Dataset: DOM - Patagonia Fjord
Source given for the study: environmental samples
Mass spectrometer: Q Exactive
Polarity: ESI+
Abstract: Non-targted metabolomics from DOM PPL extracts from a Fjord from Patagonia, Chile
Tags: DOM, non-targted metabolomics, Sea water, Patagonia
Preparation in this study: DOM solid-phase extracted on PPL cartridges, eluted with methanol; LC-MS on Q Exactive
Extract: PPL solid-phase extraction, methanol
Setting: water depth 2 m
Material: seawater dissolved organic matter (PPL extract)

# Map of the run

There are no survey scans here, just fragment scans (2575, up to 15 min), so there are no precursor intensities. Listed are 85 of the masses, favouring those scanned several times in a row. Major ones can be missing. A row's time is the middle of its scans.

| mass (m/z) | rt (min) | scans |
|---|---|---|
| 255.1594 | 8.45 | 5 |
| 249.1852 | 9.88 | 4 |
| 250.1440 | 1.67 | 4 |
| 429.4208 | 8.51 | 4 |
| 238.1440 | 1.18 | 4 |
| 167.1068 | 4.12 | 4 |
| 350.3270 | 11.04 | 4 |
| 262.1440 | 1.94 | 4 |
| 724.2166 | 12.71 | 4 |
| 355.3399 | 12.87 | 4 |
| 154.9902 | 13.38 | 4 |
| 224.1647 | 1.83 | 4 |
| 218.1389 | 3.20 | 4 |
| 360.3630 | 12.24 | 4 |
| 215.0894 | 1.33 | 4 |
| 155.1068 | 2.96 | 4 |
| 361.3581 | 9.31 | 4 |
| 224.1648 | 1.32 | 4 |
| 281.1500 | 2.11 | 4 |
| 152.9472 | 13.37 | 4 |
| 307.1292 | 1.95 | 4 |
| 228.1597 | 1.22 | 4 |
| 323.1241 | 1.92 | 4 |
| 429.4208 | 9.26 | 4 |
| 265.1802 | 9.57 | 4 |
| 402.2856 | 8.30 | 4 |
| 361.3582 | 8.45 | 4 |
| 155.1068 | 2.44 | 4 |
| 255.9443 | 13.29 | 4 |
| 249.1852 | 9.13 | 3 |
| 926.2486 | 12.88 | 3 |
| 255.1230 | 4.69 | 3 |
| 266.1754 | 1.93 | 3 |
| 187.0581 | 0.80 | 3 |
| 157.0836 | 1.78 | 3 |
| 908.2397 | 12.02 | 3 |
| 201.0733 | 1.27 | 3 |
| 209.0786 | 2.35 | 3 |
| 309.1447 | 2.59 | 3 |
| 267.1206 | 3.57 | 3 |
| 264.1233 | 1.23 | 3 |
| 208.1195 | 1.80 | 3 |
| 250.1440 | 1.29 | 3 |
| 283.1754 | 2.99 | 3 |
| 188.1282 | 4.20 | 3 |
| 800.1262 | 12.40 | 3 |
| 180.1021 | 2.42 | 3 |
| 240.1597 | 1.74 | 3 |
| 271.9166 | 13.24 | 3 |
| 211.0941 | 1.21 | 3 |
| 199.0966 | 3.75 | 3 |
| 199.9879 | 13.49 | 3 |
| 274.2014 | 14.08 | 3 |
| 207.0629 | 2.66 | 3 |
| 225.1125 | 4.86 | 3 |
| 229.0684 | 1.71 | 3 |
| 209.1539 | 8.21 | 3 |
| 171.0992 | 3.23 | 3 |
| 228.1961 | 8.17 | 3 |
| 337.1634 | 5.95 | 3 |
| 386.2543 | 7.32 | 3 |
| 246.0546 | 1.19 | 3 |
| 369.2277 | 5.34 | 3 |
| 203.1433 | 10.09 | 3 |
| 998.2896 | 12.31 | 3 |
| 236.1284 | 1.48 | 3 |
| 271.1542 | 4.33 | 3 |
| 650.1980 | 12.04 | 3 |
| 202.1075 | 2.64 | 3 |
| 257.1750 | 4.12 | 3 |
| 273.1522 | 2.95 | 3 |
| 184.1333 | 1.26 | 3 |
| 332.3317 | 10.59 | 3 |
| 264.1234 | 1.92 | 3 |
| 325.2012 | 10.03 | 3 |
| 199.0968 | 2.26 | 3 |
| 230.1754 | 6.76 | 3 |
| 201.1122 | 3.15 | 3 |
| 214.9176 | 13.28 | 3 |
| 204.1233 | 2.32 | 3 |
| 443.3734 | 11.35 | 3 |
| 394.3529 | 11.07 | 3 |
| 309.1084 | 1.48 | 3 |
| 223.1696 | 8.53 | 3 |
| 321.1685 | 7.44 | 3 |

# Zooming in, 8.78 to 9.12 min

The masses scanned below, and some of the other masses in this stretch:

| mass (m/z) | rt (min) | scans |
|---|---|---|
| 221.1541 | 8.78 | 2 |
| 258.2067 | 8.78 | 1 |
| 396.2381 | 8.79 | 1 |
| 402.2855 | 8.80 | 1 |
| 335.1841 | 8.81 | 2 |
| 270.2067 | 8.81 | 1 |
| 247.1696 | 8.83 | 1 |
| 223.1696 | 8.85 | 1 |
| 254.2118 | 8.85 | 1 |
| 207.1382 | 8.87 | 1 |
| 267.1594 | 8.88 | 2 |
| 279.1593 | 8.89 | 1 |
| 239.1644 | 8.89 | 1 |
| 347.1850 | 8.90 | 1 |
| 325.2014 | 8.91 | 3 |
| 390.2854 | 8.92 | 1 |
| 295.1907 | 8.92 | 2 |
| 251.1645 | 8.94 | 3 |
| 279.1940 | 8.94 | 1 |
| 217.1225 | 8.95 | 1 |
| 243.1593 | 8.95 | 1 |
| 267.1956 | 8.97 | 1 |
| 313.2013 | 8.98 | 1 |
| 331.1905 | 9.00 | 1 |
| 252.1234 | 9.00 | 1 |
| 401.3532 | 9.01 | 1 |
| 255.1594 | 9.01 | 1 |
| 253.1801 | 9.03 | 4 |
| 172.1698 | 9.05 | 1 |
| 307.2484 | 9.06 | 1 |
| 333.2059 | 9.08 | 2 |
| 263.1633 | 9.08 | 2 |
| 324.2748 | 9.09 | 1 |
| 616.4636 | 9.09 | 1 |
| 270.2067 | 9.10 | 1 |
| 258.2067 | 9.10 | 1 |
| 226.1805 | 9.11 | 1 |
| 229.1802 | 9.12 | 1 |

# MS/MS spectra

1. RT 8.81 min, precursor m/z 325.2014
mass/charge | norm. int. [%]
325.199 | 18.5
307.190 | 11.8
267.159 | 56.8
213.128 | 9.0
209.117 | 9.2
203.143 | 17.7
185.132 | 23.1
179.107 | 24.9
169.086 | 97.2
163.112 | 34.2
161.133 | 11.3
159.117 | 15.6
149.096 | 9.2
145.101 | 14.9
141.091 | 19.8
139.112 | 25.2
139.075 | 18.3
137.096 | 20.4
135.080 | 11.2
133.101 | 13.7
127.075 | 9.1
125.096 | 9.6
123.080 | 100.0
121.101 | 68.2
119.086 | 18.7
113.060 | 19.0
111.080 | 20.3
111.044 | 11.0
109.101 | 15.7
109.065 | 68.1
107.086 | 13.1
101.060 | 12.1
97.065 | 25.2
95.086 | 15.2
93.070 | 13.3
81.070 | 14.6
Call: The ion is C18H29O5+.
Peak assignments:
325.199 = C18H29O5+ (precursor)
307.190 = C18H27O4+
267.159 = C15H23O4+
213.128 = C15H17O+
209.117 = C12H17O3+
203.143 = C14H19O+
179.107 = C11H15O2+
169.086 = C9H13O3+
163.112 = C11H15O+
161.133 = C12H17+
159.117 = C12H15+
145.101 = C11H13+
141.091 = C8H13O2+
139.112 = C9H15O+
139.075 = C8H11O2+
137.096 = C9H13O+
127.075 = C7H11O2+
125.096 = C8H13O+
119.086 = C9H11+
113.060 = C6H9O2+
111.080 = C7H11O+
111.044 = C6H7O2+
109.101 = C8H13+
109.065 = C7H9O+
107.086 = C8H11+
101.060 = C5H9O2+
97.065 = C6H9O+
95.086 = C7H11+
93.070 = C7H9+
81.070 = C6H9+

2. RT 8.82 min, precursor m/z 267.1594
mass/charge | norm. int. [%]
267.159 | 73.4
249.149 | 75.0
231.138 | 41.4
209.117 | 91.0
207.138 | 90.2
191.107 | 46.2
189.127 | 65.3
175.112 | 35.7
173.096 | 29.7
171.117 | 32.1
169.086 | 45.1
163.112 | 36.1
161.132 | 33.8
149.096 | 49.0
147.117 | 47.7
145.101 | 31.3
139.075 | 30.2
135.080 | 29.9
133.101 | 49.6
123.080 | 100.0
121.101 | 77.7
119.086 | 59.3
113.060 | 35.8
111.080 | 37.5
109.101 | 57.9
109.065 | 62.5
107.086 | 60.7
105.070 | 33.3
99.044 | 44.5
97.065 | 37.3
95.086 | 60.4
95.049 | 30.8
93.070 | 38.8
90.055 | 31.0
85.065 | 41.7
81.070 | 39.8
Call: The ion is C15H23O4+.
Possible structures (probability):
CC1=COC2OC3(C)CCC4C(C)CCC1C24OO3 as [M+H]+ 9%
Dihydroartemisinin, CC1CCC2C(C)C(O)OC3OC4(C)CCC1C32OO4 as [M+H-H2O]+ 5%
something else 86%
Peak assignments:
267.159 = C15H23O4+ (precursor)
249.149 = C15H21O3+
231.138 = C15H19O2+
209.117 = C12H17O3+
207.138 = C13H19O2+
191.107 = C12H15O2+
189.127 = C13H17O+
175.112 = C12H15O+
173.096 = C12H13O+
171.117 = C13H15+
169.086 = C9H13O3+
163.112 = C11H15O+
161.132 = C12H17+
147.117 = C11H15+
145.101 = C11H13+
139.075 = C8H11O2+
119.086 = C9H11+
113.060 = C6H9O2+
111.080 = C7H11O+
109.101 = C8H13+
109.065 = C7H9O+
107.086 = C8H11+
105.070 = C8H9+
99.044 = C5H7O2+
97.065 = C6H9O+
95.086 = C7H11+
95.049 = C6H7O+
93.070 = C7H9+
85.065 = C5H9O+
81.070 = C6H9+

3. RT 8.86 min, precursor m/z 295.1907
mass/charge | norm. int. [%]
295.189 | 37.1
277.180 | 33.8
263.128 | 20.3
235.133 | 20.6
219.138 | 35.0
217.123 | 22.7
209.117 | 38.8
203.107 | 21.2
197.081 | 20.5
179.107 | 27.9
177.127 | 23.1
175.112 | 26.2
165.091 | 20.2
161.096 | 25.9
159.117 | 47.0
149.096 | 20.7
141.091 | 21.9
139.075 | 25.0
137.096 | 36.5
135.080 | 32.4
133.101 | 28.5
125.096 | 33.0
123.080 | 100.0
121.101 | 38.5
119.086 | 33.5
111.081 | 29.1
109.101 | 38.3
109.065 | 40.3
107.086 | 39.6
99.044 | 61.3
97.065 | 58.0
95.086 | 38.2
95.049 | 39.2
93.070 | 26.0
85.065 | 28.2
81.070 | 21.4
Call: Likely formula C17H26O4 ([M+H]+, ion C17H27O4+).
Peak assignments:
295.189 = C17H27O4+ (precursor)
277.180 = C17H25O3+
235.133 = C14H19O3+
219.138 = C14H19O2+
217.123 = C14H17O2+
209.117 = C12H17O3+
197.081 = C10H13O4+
179.107 = C11H15O2+
177.127 = C12H17O+
175.112 = C12H15O+
165.091 = C10H13O2+
161.096 = C11H13O+
159.117 = C12H15+
141.091 = C8H13O2+
139.075 = C8H11O2+
137.096 = C9H13O+
125.096 = C8H13O+
119.086 = C9H11+
111.081 = C7H11O+
109.101 = C8H13+
109.065 = C7H9O+
107.086 = C8H11+
99.044 = C5H7O2+
97.065 = C6H9O+
95.086 = C7H11+
95.049 = C6H7O+
93.070 = C7H9+
85.065 = C5H9O+
81.070 = C6H9+

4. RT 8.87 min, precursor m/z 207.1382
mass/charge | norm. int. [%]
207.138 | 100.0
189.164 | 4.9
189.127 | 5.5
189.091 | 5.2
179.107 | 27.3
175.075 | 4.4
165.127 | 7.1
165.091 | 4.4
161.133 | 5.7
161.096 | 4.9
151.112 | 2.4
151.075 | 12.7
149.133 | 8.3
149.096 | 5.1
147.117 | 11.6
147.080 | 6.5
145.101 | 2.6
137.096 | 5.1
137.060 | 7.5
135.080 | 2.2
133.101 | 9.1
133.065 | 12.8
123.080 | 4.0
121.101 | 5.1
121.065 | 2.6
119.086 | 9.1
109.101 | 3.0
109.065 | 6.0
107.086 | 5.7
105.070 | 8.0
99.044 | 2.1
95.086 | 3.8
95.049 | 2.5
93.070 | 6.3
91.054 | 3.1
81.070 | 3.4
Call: The ion is C13H19O2+.
Peak assignments:
207.138 = C13H19O2+ (precursor)
189.127 = C13H17O+
179.107 = C11H15O2+
165.127 = C11H17O+
165.091 = C10H13O2+
161.133 = C12H17+
161.096 = C11H13O+
151.112 = C10H15O+
151.075 = C9H11O2+
149.133 = C11H17+
147.117 = C11H15+
147.080 = C10H11O+
145.101 = C11H13+
137.096 = C9H13O+
137.060 = C8H9O2+
133.065 = C9H9O+
121.065 = C8H9O+
119.086 = C9H11+
109.101 = C8H13+
109.065 = C7H9O+
107.086 = C8H11+
105.070 = C8H9+
99.044 = C5H7O2+
95.086 = C7H11+
95.049 = C6H7O+
93.070 = C7H9+
91.054 = C7H7+
81.070 = C6H9+

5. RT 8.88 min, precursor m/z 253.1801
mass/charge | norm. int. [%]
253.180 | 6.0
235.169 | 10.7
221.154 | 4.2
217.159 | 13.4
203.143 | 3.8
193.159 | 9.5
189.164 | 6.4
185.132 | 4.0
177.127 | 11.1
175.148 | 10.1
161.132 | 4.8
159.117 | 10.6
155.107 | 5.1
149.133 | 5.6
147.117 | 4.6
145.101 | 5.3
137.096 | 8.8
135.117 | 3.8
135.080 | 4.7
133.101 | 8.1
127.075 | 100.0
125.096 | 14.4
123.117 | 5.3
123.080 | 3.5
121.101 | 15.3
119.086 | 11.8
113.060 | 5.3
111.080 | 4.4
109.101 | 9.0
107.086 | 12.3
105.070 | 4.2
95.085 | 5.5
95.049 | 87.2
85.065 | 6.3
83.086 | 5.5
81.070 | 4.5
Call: Likely formula C15H24O3 ([M+H]+, ion C15H25O3+).
Peak assignments:
253.180 = C15H25O3+ (precursor)
235.169 = C15H23O2+
221.154 = C14H21O2+
217.159 = C15H21O+
193.159 = C13H21O+
189.164 = C14H21+
177.127 = C12H17O+
175.148 = C13H19+
161.132 = C12H17+
159.117 = C12H15+
155.107 = C9H15O2+
149.133 = C11H17+
147.117 = C11H15+
137.096 = C9H13O+
127.075 = C7H11O2+
125.096 = C8H13O+
123.117 = C9H15+
119.086 = C9H11+
113.060 = C6H9O2+
111.080 = C7H11O+
109.101 = C8H13+
107.086 = C8H11+
105.070 = C8H9+
95.085 = C7H11+
95.049 = C6H7O+
85.065 = C5H9O+
83.086 = C6H11+
81.070 = C6H9+

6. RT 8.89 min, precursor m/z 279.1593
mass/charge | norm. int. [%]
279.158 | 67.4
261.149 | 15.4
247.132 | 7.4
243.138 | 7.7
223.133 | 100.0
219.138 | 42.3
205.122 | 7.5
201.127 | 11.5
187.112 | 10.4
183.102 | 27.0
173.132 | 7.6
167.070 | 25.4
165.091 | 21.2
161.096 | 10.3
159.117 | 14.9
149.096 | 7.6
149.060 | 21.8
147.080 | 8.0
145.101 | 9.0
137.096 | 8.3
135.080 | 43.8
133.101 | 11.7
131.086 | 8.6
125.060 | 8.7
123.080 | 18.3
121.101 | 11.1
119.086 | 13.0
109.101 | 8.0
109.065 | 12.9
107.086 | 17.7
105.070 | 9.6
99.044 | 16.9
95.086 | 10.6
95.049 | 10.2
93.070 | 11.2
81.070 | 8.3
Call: The ion is C16H23O4+.
Peak assignments:
279.158 = C16H23O4+ (precursor)
261.149 = C16H21O3+
247.132 = C15H19O3+
243.138 = C16H19O2+
223.133 = C13H19O3+
219.138 = C14H19O2+
205.122 = C13H17O2+
201.127 = C14H17O+
187.112 = C13H15O+
183.102 = C10H15O3+
173.132 = C13H17+
167.070 = C9H11O3+
165.091 = C10H13O2+
161.096 = C11H13O+
159.117 = C12H15+
149.060 = C9H9O2+
147.080 = C10H11O+
145.101 = C11H13+
137.096 = C9H13O+
131.086 = C10H11+
125.060 = C7H9O2+
119.086 = C9H11+
109.101 = C8H13+
109.065 = C7H9O+
107.086 = C8H11+
105.070 = C8H9+
99.044 = C5H7O2+
95.086 = C7H11+
95.049 = C6H7O+
93.070 = C7H9+
81.070 = C6H9+

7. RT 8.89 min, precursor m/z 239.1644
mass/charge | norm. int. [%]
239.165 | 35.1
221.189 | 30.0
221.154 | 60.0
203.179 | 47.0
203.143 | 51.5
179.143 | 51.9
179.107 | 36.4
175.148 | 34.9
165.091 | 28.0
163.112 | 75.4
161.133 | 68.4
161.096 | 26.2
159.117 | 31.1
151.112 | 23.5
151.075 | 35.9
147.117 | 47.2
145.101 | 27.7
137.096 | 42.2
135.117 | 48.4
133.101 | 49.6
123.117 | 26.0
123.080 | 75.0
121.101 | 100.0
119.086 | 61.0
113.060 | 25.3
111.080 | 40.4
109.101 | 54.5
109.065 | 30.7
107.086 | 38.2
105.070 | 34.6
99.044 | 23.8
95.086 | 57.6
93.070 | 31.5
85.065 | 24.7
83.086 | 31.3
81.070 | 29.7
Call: The ion is C14H23O3+.
Peak assignments:
239.165 = C14H23O3+ (precursor)
221.154 = C14H21O2+
203.143 = C14H19O+
179.143 = C12H19O+
179.107 = C11H15O2+
175.148 = C13H19+
165.091 = C10H13O2+
163.112 = C11H15O+
161.133 = C12H17+
161.096 = C11H13O+
159.117 = C12H15+
151.112 = C10H15O+
151.075 = C9H11O2+
147.117 = C11H15+
145.101 = C11H13+
137.096 = C9H13O+
135.117 = C10H15+
123.117 = C9H15+
119.086 = C9H11+
113.060 = C6H9O2+
111.080 = C7H11O+
109.101 = C8H13+
109.065 = C7H9O+
107.086 = C8H11+
105.070 = C8H9+
99.044 = C5H7O2+
95.086 = C7H11+
93.070 = C7H9+
85.065 = C5H9O+
83.086 = C6H11+
81.070 = C6H9+

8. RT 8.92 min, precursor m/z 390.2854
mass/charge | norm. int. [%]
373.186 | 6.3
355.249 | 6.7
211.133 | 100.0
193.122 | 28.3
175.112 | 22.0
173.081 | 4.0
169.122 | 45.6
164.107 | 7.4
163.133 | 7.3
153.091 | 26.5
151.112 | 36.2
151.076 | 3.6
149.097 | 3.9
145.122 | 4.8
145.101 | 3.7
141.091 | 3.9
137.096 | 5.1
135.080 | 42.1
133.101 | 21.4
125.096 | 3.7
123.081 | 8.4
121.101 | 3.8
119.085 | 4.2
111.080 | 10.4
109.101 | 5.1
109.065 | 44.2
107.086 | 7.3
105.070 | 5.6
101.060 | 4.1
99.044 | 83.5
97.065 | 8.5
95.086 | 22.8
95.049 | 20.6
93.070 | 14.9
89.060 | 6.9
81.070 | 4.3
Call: Likely formula C20H36O6 ([M+NH4]+, ion C20H40NO6+).
Peak assignments:
211.133 = C12H19O3+
193.122 = C12H17O2+
175.112 = C12H15O+
169.122 = C10H17O2+
164.107 = C10H14NO+
163.133 = C8H19O3+
153.091 = C9H13O2+
151.112 = C10H15O+
145.122 = C8H17O2+
137.096 = C9H13O+
119.085 = C9H11+
111.080 = C7H11O+
109.101 = C8H13+
109.065 = C7H9O+
107.086 = C8H11+
105.070 = C8H9+
101.060 = C5H9O2+
99.044 = C5H7O2+
97.065 = C6H9O+
95.086 = C7H11+
95.049 = C6H7O+
93.070 = C7H9+
89.060 = C4H9O2+
81.070 = C6H9+

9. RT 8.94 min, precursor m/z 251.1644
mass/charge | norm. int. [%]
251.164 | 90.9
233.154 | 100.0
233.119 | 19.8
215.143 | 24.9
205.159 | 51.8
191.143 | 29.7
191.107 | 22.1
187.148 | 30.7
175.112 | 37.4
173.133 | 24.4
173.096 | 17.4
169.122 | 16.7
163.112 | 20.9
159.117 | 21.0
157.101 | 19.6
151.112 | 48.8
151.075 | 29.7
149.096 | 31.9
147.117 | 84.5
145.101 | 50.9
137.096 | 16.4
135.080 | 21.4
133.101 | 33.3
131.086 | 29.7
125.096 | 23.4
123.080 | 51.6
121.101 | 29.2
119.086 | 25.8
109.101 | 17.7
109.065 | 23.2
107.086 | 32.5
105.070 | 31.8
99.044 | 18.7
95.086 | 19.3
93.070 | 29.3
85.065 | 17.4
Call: Likely formula C15H22O3 ([M+H]+, ion C15H23O3+).
Peak assignments:
251.164 = C15H23O3+ (precursor)
233.154 = C15H21O2+
215.143 = C15H19O+
205.159 = C14H21O+
191.143 = C13H19O+
191.107 = C12H15O2+
187.148 = C14H19+
175.112 = C12H15O+
173.133 = C13H17+
173.096 = C12H13O+
169.122 = C10H17O2+
163.112 = C11H15O+
159.117 = C12H15+
157.101 = C12H13+
151.112 = C10H15O+
151.075 = C9H11O2+
147.117 = C11H15+
145.101 = C11H13+
137.096 = C9H13O+
131.086 = C10H11+
125.096 = C8H13O+
119.086 = C9H11+
109.101 = C8H13+
109.065 = C7H9O+
107.086 = C8H11+
105.070 = C8H9+
99.044 = C5H7O2+
95.086 = C7H11+
93.070 = C7H9+
85.065 = C5H9O+

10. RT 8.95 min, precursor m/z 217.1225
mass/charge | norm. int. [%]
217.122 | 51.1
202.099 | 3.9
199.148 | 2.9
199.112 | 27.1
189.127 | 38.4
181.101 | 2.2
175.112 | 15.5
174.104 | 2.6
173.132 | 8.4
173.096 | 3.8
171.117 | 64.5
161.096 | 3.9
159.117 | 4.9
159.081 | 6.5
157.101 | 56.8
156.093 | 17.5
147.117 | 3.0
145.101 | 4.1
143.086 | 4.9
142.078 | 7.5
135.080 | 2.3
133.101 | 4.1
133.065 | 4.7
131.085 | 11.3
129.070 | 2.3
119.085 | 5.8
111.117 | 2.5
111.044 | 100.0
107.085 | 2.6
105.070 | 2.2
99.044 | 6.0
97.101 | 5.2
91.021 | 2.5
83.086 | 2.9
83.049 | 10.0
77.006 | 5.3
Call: The ion is C14H17O2+.
Peak assignments:
217.122 = C14H17O2+ (precursor)
199.112 = C14H15O+
189.127 = C13H17O+
175.112 = C12H15O+
173.132 = C13H17+
171.117 = C13H15+
159.117 = C12H15+
159.081 = C11H11O+
157.101 = C12H13+
156.093 = C12H12+•
145.101 = C11H13+
143.086 = C11H11+
133.065 = C9H9O+
131.085 = C10H11+
119.085 = C9H11+
111.044 = C6H7O2+
99.044 = C5H7O2+
97.101 = C7H13+
83.049 = C5H7O+

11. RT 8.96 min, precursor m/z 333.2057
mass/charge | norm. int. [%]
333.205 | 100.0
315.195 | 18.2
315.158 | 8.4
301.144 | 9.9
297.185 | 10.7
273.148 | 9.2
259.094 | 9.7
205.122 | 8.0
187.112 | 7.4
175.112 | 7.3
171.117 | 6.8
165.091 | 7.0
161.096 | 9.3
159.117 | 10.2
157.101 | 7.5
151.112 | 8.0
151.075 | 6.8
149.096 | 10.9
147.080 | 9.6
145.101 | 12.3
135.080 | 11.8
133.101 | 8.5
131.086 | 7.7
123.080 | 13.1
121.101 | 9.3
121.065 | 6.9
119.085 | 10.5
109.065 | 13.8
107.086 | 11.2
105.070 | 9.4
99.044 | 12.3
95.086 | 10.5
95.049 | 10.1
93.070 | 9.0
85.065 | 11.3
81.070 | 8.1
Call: Best ion formula, uncertain: C20H29O4+.
Peak assignments:
333.205 = C20H29O4+ (precursor)
315.195 = C20H27O3+
297.185 = C20H25O2+
273.148 = C17H21O3+
205.122 = C13H17O2+
187.112 = C13H15O+
175.112 = C12H15O+
171.117 = C13H15+
165.091 = C10H13O2+
161.096 = C11H13O+
159.117 = C12H15+
157.101 = C12H13+
151.112 = C10H15O+
151.075 = C9H11O2+
147.080 = C10H11O+
145.101 = C11H13+
131.086 = C10H11+
121.065 = C8H9O+
119.085 = C9H11+
109.065 = C7H9O+
107.086 = C8H11+
105.070 = C8H9+
99.044 = C5H7O2+
95.086 = C7H11+
95.049 = C6H7O+
93.070 = C7H9+
85.065 = C5H9O+
81.070 = C6H9+

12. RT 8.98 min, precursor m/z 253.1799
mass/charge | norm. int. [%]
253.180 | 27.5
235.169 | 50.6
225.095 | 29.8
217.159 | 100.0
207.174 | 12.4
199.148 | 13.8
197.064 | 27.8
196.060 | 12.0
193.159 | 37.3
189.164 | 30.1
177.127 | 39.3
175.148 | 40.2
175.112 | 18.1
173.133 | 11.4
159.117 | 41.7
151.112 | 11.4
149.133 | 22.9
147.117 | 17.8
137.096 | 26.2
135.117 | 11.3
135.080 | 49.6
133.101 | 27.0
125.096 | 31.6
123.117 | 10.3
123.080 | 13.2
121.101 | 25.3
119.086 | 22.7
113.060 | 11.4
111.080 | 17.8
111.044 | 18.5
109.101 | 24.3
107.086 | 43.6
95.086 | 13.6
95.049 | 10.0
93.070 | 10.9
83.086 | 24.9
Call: The ion is C15H25O3+.
Peak assignments:
253.180 = C15H25O3+ (precursor)
235.169 = C15H23O2+
217.159 = C15H21O+
207.174 = C14H23O+
199.148 = C15H19+
193.159 = C13H21O+
189.164 = C14H21+
177.127 = C12H17O+
175.148 = C13H19+
175.112 = C12H15O+
173.133 = C13H17+
159.117 = C12H15+
151.112 = C10H15O+
149.133 = C11H17+
147.117 = C11H15+
137.096 = C9H13O+
135.117 = C10H15+
125.096 = C8H13O+
123.117 = C9H15+
119.086 = C9H11+
113.060 = C6H9O2+
111.080 = C7H11O+
111.044 = C6H7O2+
109.101 = C8H13+
107.086 = C8H11+
95.086 = C7H11+
95.049 = C6H7O+
93.070 = C7H9+
83.086 = C6H11+

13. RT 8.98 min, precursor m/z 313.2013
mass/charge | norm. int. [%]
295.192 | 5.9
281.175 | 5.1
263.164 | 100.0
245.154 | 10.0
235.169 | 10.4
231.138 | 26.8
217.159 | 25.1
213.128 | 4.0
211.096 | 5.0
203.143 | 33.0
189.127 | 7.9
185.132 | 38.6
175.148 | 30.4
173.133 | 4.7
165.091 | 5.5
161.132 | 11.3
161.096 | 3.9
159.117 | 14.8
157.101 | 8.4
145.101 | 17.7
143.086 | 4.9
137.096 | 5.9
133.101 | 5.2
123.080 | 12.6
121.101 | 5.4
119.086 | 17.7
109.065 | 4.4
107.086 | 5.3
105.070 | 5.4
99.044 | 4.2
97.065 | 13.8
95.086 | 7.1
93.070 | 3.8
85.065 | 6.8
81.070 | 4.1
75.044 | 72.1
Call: The ion is C17H29O5+.
Peak assignments:
281.175 = C16H25O4+
263.164 = C16H23O3+
245.154 = C16H21O2+
235.169 = C15H23O2+
231.138 = C15H19O2+
217.159 = C15H21O+
213.128 = C15H17O+
211.096 = C11H15O4+
203.143 = C14H19O+
185.132 = C14H17+
175.148 = C13H19+
165.091 = C10H13O2+
161.132 = C12H17+
159.117 = C12H15+
157.101 = C12H13+
145.101 = C11H13+
143.086 = C11H11+
137.096 = C9H13O+
119.086 = C9H11+
109.065 = C7H9O+
107.086 = C8H11+
105.070 = C8H9+
99.044 = C5H7O2+
97.065 = C6H9O+
95.086 = C7H11+
85.065 = C5H9O+
81.070 = C6H9+
75.044 = C3H7O2+

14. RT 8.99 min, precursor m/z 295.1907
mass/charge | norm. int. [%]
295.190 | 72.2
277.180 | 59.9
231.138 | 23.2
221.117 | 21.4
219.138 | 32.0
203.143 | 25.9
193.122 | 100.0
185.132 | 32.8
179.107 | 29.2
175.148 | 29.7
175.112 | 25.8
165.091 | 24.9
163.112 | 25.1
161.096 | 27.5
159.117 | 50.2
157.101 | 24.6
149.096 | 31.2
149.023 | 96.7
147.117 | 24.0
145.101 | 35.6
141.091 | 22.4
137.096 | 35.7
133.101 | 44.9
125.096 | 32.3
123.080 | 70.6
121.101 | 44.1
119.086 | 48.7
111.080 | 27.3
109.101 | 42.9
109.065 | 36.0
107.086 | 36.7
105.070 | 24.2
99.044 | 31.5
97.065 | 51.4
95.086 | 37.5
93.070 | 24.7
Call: Likely formula C17H26O4 ([M+H]+, ion C17H27O4+).
Possible structures for C17H26O4 [M+H]+ (probability):
Phytuberin, CC(=O)OC(C)(C)C1CCC2(C)COC3(C)C=COC23C1 6%
CCOC(=O)C=C(C)C=CC12OC(CC1(C)C)CC2(C)O 5%
something else 89%
Peak assignments:
295.190 = C17H27O4+ (precursor)
277.180 = C17H25O3+
231.138 = C15H19O2+
221.117 = C13H17O3+
219.138 = C14H19O2+
203.143 = C14H19O+
193.122 = C12H17O2+
185.132 = C14H17+
179.107 = C11H15O2+
175.148 = C13H19+
175.112 = C12H15O+
165.091 = C10H13O2+
163.112 = C11H15O+
161.096 = C11H13O+
159.117 = C12H15+
157.101 = C12H13+
149.023 = C8H5O3+
147.117 = C11H15+
145.101 = C11H13+
141.091 = C8H13O2+
137.096 = C9H13O+
125.096 = C8H13O+
119.086 = C9H11+
111.080 = C7H11O+
109.101 = C8H13+
109.065 = C7H9O+
107.086 = C8H11+
105.070 = C8H9+
99.044 = C5H7O2+
97.065 = C6H9O+
95.086 = C7H11+
93.070 = C7H9+

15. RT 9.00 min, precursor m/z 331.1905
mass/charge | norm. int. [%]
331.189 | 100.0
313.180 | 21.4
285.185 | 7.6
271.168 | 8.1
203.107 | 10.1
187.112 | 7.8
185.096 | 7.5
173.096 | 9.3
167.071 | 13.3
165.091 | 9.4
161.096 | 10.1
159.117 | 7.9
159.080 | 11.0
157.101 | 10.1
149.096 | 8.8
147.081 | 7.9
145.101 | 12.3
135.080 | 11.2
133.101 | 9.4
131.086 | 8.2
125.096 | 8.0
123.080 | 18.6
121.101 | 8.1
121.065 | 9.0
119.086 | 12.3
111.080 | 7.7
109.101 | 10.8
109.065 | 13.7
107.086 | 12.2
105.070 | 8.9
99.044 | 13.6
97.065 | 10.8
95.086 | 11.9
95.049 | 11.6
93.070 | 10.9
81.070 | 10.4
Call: The ion is C20H27O4+.
Peak assignments:
331.189 = C20H27O4+ (precursor)
313.180 = C20H25O3+
285.185 = C19H25O2+
203.107 = C13H15O2+
187.112 = C13H15O+
185.096 = C13H13O+
173.096 = C12H13O+
167.071 = C9H11O3+
165.091 = C10H13O2+
161.096 = C11H13O+
159.117 = C12H15+
159.080 = C11H11O+
157.101 = C12H13+
147.081 = C10H11O+
145.101 = C11H13+
131.086 = C10H11+
125.096 = C8H13O+
121.065 = C8H9O+
119.086 = C9H11+
111.080 = C7H11O+
109.101 = C8H13+
109.065 = C7H9O+
107.086 = C8H11+
105.070 = C8H9+
99.044 = C5H7O2+
97.065 = C6H9O+
95.086 = C7H11+
95.049 = C6H7O+
93.070 = C7H9+
81.070 = C6H9+

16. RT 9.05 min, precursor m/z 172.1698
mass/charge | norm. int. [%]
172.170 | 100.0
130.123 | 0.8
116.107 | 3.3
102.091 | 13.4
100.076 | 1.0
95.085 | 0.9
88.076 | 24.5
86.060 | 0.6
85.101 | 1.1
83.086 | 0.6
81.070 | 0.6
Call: Likely formula C10H21NO ([M+H]+, ion C10H22NO+).
Possible structures for C10H21NO [M+H]+ (probability):
Decanamide, CCCCCCCCCC(N)=O 20%
something else 80%
Peak assignments:
172.170 = C10H22NO+ (precursor)
116.107 = C6H14NO+
102.091 = C5H12NO+
100.076 = C5H10NO+
88.076 = C4H10NO+
85.101 = C6H13+

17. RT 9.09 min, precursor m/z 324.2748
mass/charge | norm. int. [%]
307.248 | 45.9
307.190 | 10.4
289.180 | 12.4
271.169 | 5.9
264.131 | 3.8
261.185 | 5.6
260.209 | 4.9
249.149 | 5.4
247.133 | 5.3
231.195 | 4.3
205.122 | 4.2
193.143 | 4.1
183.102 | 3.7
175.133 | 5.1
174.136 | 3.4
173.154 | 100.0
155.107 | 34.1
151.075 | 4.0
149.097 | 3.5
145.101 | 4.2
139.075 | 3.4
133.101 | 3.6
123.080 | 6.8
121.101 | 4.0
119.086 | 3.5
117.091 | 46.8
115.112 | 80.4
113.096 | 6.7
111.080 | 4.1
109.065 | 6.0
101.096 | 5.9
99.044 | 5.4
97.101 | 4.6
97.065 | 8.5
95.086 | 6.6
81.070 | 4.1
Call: Likely formula C16H34O5 ([M+NH4]+, ion C16H38NO5+).
Possible structures for C16H34O5 [M+NH4]+ (probability):
CCCCOCC(C)OCC(C)OCC(C)OCC(C)O 45%
3-[3-[3-(3-butoxypropoxy)propoxy]propoxy]propan-1-ol, CCCCOCCCOCCCOCCCOCCCO 16%
2-[2-[2-(2-butoxypropoxy)propoxy]propoxy]propan-1-ol, CCCCOC(C)COC(C)COC(C)COC(C)CO 4%
something else 35%
Peak assignments:
307.248 = C16H35O5+
231.195 = C13H27O3+
193.143 = C9H21O4+
175.133 = C9H19O3+
173.154 = C10H21O2+
155.107 = C9H15O2+
145.101 = C11H13+
117.091 = C6H13O2+
115.112 = C7H15O+
113.096 = C7H13O+
111.080 = C7H11O+
109.065 = C7H9O+
101.096 = C6H13O+
99.044 = C5H7O2+
97.101 = C7H13+
97.065 = C6H9O+
95.086 = C7H11+
81.070 = C6H9+

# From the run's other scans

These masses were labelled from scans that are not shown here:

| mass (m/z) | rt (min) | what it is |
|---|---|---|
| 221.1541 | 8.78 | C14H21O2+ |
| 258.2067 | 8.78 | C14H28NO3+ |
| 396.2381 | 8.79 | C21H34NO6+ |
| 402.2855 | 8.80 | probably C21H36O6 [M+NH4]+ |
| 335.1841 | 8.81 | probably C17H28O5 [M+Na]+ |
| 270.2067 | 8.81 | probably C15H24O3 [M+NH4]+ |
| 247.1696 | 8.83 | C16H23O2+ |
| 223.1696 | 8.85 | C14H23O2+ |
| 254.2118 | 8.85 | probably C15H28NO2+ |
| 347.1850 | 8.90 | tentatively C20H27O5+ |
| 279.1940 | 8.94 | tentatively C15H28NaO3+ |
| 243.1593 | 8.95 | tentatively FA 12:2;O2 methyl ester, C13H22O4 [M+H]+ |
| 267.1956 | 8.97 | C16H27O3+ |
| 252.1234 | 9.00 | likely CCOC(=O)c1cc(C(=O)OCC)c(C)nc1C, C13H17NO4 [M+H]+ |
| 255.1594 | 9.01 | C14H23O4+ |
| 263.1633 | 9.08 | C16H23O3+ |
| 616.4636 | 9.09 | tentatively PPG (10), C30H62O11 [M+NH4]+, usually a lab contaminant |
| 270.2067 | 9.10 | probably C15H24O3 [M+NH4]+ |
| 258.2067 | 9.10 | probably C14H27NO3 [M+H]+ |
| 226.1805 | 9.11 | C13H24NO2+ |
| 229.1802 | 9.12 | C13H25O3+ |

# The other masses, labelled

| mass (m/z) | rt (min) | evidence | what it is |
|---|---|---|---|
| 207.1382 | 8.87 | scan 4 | C13H19O2+ |
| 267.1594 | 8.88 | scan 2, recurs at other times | C15H23O4+ (perhaps background, or a peak's tail) |
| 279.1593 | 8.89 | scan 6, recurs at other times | C16H23O4+ (perhaps background, or a peak's tail) |
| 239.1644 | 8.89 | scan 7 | C14H23O3+ |
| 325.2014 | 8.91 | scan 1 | C18H29O5+ |
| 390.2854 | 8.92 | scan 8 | probably C20H36O6 [M+NH4]+ |
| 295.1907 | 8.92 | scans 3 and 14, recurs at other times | probably C17H26O4 [M+H]+ (perhaps background, or a peak's tail) |
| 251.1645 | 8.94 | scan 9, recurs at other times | probably C15H22O3 [M+H]+ (perhaps background, or a peak's tail) |
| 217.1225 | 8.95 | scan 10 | C14H17O2+ |
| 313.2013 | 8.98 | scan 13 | C17H29O5+ |
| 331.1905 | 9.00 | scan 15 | C20H27O4+ |
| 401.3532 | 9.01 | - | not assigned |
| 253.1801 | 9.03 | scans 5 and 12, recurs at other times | probably C15H24O3 [M+H]+ (perhaps background, or a peak's tail) |
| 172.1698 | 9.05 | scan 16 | probably C10H21NO [M+H]+ |
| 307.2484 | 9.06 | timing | probably [M+H]+ of the molecule that gives 324.2748 (C16H34O5) |
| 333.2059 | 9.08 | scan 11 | tentatively C20H29O4+ |
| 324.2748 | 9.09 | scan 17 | probably C16H34O5 [M+NH4]+ |

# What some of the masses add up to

- At 9.09 min, 2 masses probably come from one molecule, C16H34O5: 324.2748 [M+NH4]+ and 307.2484 [M+H]+.